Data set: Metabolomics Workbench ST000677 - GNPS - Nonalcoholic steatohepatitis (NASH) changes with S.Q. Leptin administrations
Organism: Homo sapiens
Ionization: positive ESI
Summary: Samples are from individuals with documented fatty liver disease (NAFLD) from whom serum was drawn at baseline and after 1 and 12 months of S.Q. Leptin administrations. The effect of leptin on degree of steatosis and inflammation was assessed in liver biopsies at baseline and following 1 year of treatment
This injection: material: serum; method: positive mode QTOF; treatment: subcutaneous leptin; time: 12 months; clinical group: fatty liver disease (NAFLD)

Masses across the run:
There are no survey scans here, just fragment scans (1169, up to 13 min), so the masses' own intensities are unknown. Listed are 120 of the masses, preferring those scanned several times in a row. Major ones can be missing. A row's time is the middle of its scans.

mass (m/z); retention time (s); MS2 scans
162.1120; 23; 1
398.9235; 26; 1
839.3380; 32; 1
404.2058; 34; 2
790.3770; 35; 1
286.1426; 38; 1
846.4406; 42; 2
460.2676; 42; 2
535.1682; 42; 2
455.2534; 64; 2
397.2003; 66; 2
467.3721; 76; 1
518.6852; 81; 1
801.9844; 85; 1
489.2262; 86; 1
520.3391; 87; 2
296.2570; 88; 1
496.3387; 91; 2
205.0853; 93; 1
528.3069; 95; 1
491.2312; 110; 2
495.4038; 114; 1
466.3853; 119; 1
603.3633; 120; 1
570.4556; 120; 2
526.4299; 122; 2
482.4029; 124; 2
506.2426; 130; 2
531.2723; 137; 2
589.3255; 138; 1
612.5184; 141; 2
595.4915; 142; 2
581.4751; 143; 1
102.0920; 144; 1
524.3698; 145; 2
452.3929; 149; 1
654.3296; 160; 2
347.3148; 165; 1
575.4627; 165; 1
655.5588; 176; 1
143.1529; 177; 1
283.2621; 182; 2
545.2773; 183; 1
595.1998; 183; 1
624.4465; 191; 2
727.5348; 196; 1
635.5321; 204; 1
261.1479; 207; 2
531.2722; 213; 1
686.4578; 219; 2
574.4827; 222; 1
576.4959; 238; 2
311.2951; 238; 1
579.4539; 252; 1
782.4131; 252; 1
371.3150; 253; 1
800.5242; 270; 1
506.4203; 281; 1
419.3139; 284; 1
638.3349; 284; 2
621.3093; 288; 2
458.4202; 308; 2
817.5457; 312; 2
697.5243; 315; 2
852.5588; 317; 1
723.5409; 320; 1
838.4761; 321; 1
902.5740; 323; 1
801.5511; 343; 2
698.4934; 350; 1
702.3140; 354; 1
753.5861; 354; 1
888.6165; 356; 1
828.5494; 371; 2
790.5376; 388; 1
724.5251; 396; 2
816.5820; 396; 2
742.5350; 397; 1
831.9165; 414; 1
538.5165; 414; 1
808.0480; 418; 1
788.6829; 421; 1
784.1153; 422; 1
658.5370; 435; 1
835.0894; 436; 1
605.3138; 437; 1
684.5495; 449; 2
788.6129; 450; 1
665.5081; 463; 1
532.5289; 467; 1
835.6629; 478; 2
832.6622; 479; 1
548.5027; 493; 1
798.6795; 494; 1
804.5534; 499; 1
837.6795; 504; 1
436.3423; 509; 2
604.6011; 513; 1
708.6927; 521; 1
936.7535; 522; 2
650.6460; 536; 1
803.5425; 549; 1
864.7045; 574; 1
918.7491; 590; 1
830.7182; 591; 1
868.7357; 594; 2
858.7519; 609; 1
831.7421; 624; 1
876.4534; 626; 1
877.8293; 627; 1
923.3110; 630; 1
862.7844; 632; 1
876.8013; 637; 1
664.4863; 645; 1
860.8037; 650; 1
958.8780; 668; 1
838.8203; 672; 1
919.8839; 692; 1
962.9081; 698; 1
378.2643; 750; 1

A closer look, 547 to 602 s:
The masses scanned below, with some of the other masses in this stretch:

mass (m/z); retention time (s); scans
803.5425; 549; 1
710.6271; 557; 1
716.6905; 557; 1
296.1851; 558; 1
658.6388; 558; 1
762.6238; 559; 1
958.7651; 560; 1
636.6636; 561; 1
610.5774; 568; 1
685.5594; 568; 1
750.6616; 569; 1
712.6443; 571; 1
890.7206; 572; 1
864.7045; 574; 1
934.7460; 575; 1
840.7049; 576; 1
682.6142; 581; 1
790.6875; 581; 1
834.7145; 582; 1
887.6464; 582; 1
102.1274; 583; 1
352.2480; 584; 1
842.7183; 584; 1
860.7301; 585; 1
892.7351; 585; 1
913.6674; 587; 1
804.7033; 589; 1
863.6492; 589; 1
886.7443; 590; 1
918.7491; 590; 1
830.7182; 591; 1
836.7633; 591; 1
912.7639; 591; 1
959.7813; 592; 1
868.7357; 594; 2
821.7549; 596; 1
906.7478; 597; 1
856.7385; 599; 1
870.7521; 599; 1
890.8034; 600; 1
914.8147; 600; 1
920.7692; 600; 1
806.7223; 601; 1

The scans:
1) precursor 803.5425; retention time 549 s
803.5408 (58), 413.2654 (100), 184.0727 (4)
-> Tentative composition C48H76NaO8+. Confidence 0.64. Class: Steroids and steroid derivatives.

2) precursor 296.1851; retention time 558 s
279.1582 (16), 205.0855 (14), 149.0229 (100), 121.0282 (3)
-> Precursor loses NH3 to 279.1582. Fragments: 279.1582 C16H23O4+, 149.0229 C8H5O3+. Likely Dibutyl phthalate, CCCCOC(=O)c1ccccc1C(=O)OCCCC or a close isomer (C16H22O4, [M+NH4]+). Confidence 0.90. Class: Benzene and substituted derivatives.
Structure candidates for C16H22O4 [M+NH4]+, most likely first:
  Dibutyl phthalate, CCCCOC(=O)c1ccccc1C(=O)OCCCC (45%)
  Diisobutyl phthalate, CC(C)COC(=O)c1ccccc1C(=O)OCC(C)C (3%)
  not listed (52%)

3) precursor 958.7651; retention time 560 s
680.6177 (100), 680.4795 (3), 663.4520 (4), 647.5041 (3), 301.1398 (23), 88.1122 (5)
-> Tentative composition C56H105NNaO9+. Another ion of the same compound would help confirm this. Confidence 0.87.

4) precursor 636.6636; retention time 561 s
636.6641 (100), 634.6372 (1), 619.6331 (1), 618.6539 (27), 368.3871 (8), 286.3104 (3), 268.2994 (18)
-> Precursor loses H2O to 618.6539. Assigned product ions: 618.6539 C42H84NO+, 368.3871 C24H50NO+, 286.3104 C18H40NO+, 268.2994 C18H38N+. [M+H]+ of C42H85NO2; a weak lead is N-[(2S,3R)-3-hydroxyoctadecan-2-yl]tetracosanamide, CCCCCCCCCCCCCCCCCCCCCCCC(=O)NC(C)C(O)CCCCCCCCCCCCCCC or something close to it. Confidence 0.53.

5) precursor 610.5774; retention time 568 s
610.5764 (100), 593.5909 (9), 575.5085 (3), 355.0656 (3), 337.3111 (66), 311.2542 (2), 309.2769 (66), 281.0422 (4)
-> Ranked ion formulas (unconfirmed): C38H76NO4+, score 0.58. If C38H76NO4+: fragment formulas: 337.3111 C22H41O2+, 309.2769 C20H37O2+.

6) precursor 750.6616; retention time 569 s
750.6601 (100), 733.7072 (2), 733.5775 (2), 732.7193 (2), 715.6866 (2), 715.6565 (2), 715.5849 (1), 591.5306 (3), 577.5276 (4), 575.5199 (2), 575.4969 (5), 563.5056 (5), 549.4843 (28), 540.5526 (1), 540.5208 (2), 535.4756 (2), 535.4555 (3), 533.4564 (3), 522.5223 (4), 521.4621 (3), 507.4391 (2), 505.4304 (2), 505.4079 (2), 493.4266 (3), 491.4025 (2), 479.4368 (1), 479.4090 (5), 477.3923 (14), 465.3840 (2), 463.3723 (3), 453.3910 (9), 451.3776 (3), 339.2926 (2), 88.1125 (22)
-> Composition C46H88NO6+; not identified further. Confidence 0.91. Class: Glycerolipids. A better scan would help confirm this.

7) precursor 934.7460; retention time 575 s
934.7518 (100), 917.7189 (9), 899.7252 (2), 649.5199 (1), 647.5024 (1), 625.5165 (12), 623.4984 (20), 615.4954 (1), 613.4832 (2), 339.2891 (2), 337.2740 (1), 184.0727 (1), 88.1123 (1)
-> Precursor loses NH3 to 917.7189. Peaks explained: 917.7189 C59H97O7+, 647.5024 C43H67O4+, 625.5165 C41H69O4+, 623.4984 C41H67O4+, 613.4832 C39H65O5+, 339.2891 C21H39O3+. Ion C59H100NO7+, likely [M+NH4]+ of C59H96O7; structure open. Confidence 0.89. Class: Glycerolipids.

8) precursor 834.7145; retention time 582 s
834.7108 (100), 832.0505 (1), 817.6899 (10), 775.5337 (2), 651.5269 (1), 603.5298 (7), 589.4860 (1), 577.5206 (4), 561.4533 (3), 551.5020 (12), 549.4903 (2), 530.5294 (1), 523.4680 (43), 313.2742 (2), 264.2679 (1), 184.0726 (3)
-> Precursor loses NH3 to 817.6899. Assigned ions: 551.5020 C35H67O4+, 523.4680 C33H63O4+. Ion C51H96NO7+, likely [M+NH4]+ of C51H92O7; structure open. Confidence 0.82. Class: Glycerolipids.

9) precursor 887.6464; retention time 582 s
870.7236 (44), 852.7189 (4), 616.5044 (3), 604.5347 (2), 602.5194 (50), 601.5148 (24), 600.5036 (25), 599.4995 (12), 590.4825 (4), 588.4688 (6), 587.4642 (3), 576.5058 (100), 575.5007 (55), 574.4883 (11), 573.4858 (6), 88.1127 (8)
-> Tentative composition C55H92KO6+.

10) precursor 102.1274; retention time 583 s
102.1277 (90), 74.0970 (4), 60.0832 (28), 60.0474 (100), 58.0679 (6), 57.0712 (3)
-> Tentative composition C6H16N+. Some main peaks are unassigned, so the spectrum may be mixed.

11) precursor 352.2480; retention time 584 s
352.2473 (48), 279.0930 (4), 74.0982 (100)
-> Composition C20H34NO4+; not identified further. A better scan would help confirm this.

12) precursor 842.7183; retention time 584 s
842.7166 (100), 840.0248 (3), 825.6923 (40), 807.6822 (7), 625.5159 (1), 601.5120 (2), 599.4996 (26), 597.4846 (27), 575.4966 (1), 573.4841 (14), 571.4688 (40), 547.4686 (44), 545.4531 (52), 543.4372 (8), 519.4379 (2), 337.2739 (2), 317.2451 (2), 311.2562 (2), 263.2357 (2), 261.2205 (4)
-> Peaks explained: 825.6923 C53H93O6+, 571.4688 C37H63O4+, 547.4686 C35H63O4+, 545.4531 C35H61O4+. Lipid: TG 50:5 (C53H92O6, [M+NH4]+). Only the total of carbons and double bonds is known.

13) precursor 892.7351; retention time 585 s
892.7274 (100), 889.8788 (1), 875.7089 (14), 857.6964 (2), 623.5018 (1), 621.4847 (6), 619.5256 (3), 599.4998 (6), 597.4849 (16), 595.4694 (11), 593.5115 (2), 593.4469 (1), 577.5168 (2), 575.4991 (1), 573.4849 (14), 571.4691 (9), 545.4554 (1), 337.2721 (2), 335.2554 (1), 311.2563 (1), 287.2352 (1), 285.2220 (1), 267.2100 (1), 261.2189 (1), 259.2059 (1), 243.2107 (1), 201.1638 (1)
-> Assigned product ions: 875.7089 C57H95O6+, 597.4849 C39H65O4+, 595.4694 C39H63O4+, 573.4849 C37H65O4+. [M+NH4]+ of TG 54:8, C57H94O6 (rule-based lipid annotation). Only the total of carbons and double bonds is known.

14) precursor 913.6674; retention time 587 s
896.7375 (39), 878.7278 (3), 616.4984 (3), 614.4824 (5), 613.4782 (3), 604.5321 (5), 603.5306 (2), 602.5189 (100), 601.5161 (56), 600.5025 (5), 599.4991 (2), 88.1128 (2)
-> Appears at about the same time as scan 13, and the two masses fit one molecule, C57H94O6, as [M+NH4]+ there and [M+K]+ here. The ion is then C57H94KO6+.

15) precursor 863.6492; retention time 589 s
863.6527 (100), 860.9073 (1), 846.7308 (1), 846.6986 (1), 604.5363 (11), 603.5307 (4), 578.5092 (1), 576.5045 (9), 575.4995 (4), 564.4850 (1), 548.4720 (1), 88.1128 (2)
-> Comes out with scan 12, and the two masses fit one molecule, C53H92O6, as [M+NH4]+ there and [M+K]+ here. So this ion is probably C53H92KO6+.

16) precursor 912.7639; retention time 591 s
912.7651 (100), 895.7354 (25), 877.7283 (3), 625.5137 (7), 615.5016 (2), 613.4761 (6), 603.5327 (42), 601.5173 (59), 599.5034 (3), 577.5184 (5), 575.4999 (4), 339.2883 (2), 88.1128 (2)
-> Precursor loses NH3 to 895.7354. Peaks explained: 895.7354 C57H99O7+, 625.5137 C41H69O4+, 603.5327 C39H71O4+, 601.5173 C39H69O4+. Tentative composition C57H102NO7+.

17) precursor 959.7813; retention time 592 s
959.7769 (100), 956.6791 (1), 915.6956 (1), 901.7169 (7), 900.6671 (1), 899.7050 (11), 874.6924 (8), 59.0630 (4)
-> Tentative composition C61H103N2O6+. Another ion of the same compound would help confirm this. Confidence 0.83.

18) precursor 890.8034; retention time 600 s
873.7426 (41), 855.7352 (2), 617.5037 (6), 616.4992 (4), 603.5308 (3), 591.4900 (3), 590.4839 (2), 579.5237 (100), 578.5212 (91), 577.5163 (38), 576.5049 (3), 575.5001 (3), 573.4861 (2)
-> Tentative composition C56H106NO6+. The selected precursor is its M+2 isotope peak. Confidence 0.70.

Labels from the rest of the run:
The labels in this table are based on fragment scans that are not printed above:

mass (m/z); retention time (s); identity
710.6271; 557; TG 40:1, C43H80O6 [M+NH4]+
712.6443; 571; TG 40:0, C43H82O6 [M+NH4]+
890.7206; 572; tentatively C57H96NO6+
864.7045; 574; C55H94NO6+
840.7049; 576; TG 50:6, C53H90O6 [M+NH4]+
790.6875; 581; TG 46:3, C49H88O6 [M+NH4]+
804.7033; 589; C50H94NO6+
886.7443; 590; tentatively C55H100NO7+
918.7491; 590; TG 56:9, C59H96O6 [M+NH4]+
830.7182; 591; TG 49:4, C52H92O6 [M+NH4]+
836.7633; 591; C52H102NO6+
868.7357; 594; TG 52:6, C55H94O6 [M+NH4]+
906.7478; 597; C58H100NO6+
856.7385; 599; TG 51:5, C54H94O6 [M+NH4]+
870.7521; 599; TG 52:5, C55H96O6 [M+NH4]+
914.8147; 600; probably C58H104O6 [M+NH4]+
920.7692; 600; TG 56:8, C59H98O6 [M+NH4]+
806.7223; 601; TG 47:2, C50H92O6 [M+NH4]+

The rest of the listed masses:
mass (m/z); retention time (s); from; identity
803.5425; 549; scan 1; tentatively C48H76NaO8+
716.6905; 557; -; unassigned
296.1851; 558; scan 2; likely Dibutyl phthalate or an isomer, C16H22O4 [M+NH4]+, usually a lab contaminant
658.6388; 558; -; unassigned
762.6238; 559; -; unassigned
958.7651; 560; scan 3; tentatively C56H105NNaO9+
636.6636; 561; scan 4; tentatively N-[(2S,3R)-3-hydroxyoctadecan-2-yl]tetracosanamide or an isomer, C42H85NO2 [M+H]+
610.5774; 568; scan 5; unassigned
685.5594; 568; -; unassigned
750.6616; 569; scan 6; probably C46H88NO6+
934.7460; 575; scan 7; probably C59H96O7 [M+NH4]+
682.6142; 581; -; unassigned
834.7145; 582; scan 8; probably C51H92O7 [M+NH4]+
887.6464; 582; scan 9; tentatively C55H92KO6+
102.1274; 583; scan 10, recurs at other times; tentatively C6H16N+ (the spectrum may be mixed) (perhaps background, or a peak's tail)
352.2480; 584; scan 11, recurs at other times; probably C20H34NO4+ (perhaps background, or a peak's tail)
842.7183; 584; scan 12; TG 50:5, C53H92O6 [M+NH4]+
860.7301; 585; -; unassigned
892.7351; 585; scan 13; TG 54:8, C57H94O6 [M+NH4]+
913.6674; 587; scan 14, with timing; probably [M+K]+ of the molecule that gives 892.7351 (TG 54:8)
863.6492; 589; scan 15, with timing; probably [M+K]+ of the molecule that gives 842.7183 (TG 50:5)
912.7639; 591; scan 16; tentatively C57H102NO7+
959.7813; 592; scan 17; tentatively C61H103N2O6+
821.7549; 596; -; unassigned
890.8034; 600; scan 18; perhaps an isotope peak of C56H106NO6+

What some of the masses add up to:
- At 584 s, 2 masses probably come from one molecule, TG 50:5 (C53H92O6): 842.7183 [M+NH4]+ and 863.6492 [M+K]+.
- At 585 s, 2 masses probably come from one molecule, TG 54:8 (C57H94O6): 892.7351 [M+NH4]+ and 913.6674 [M+K]+.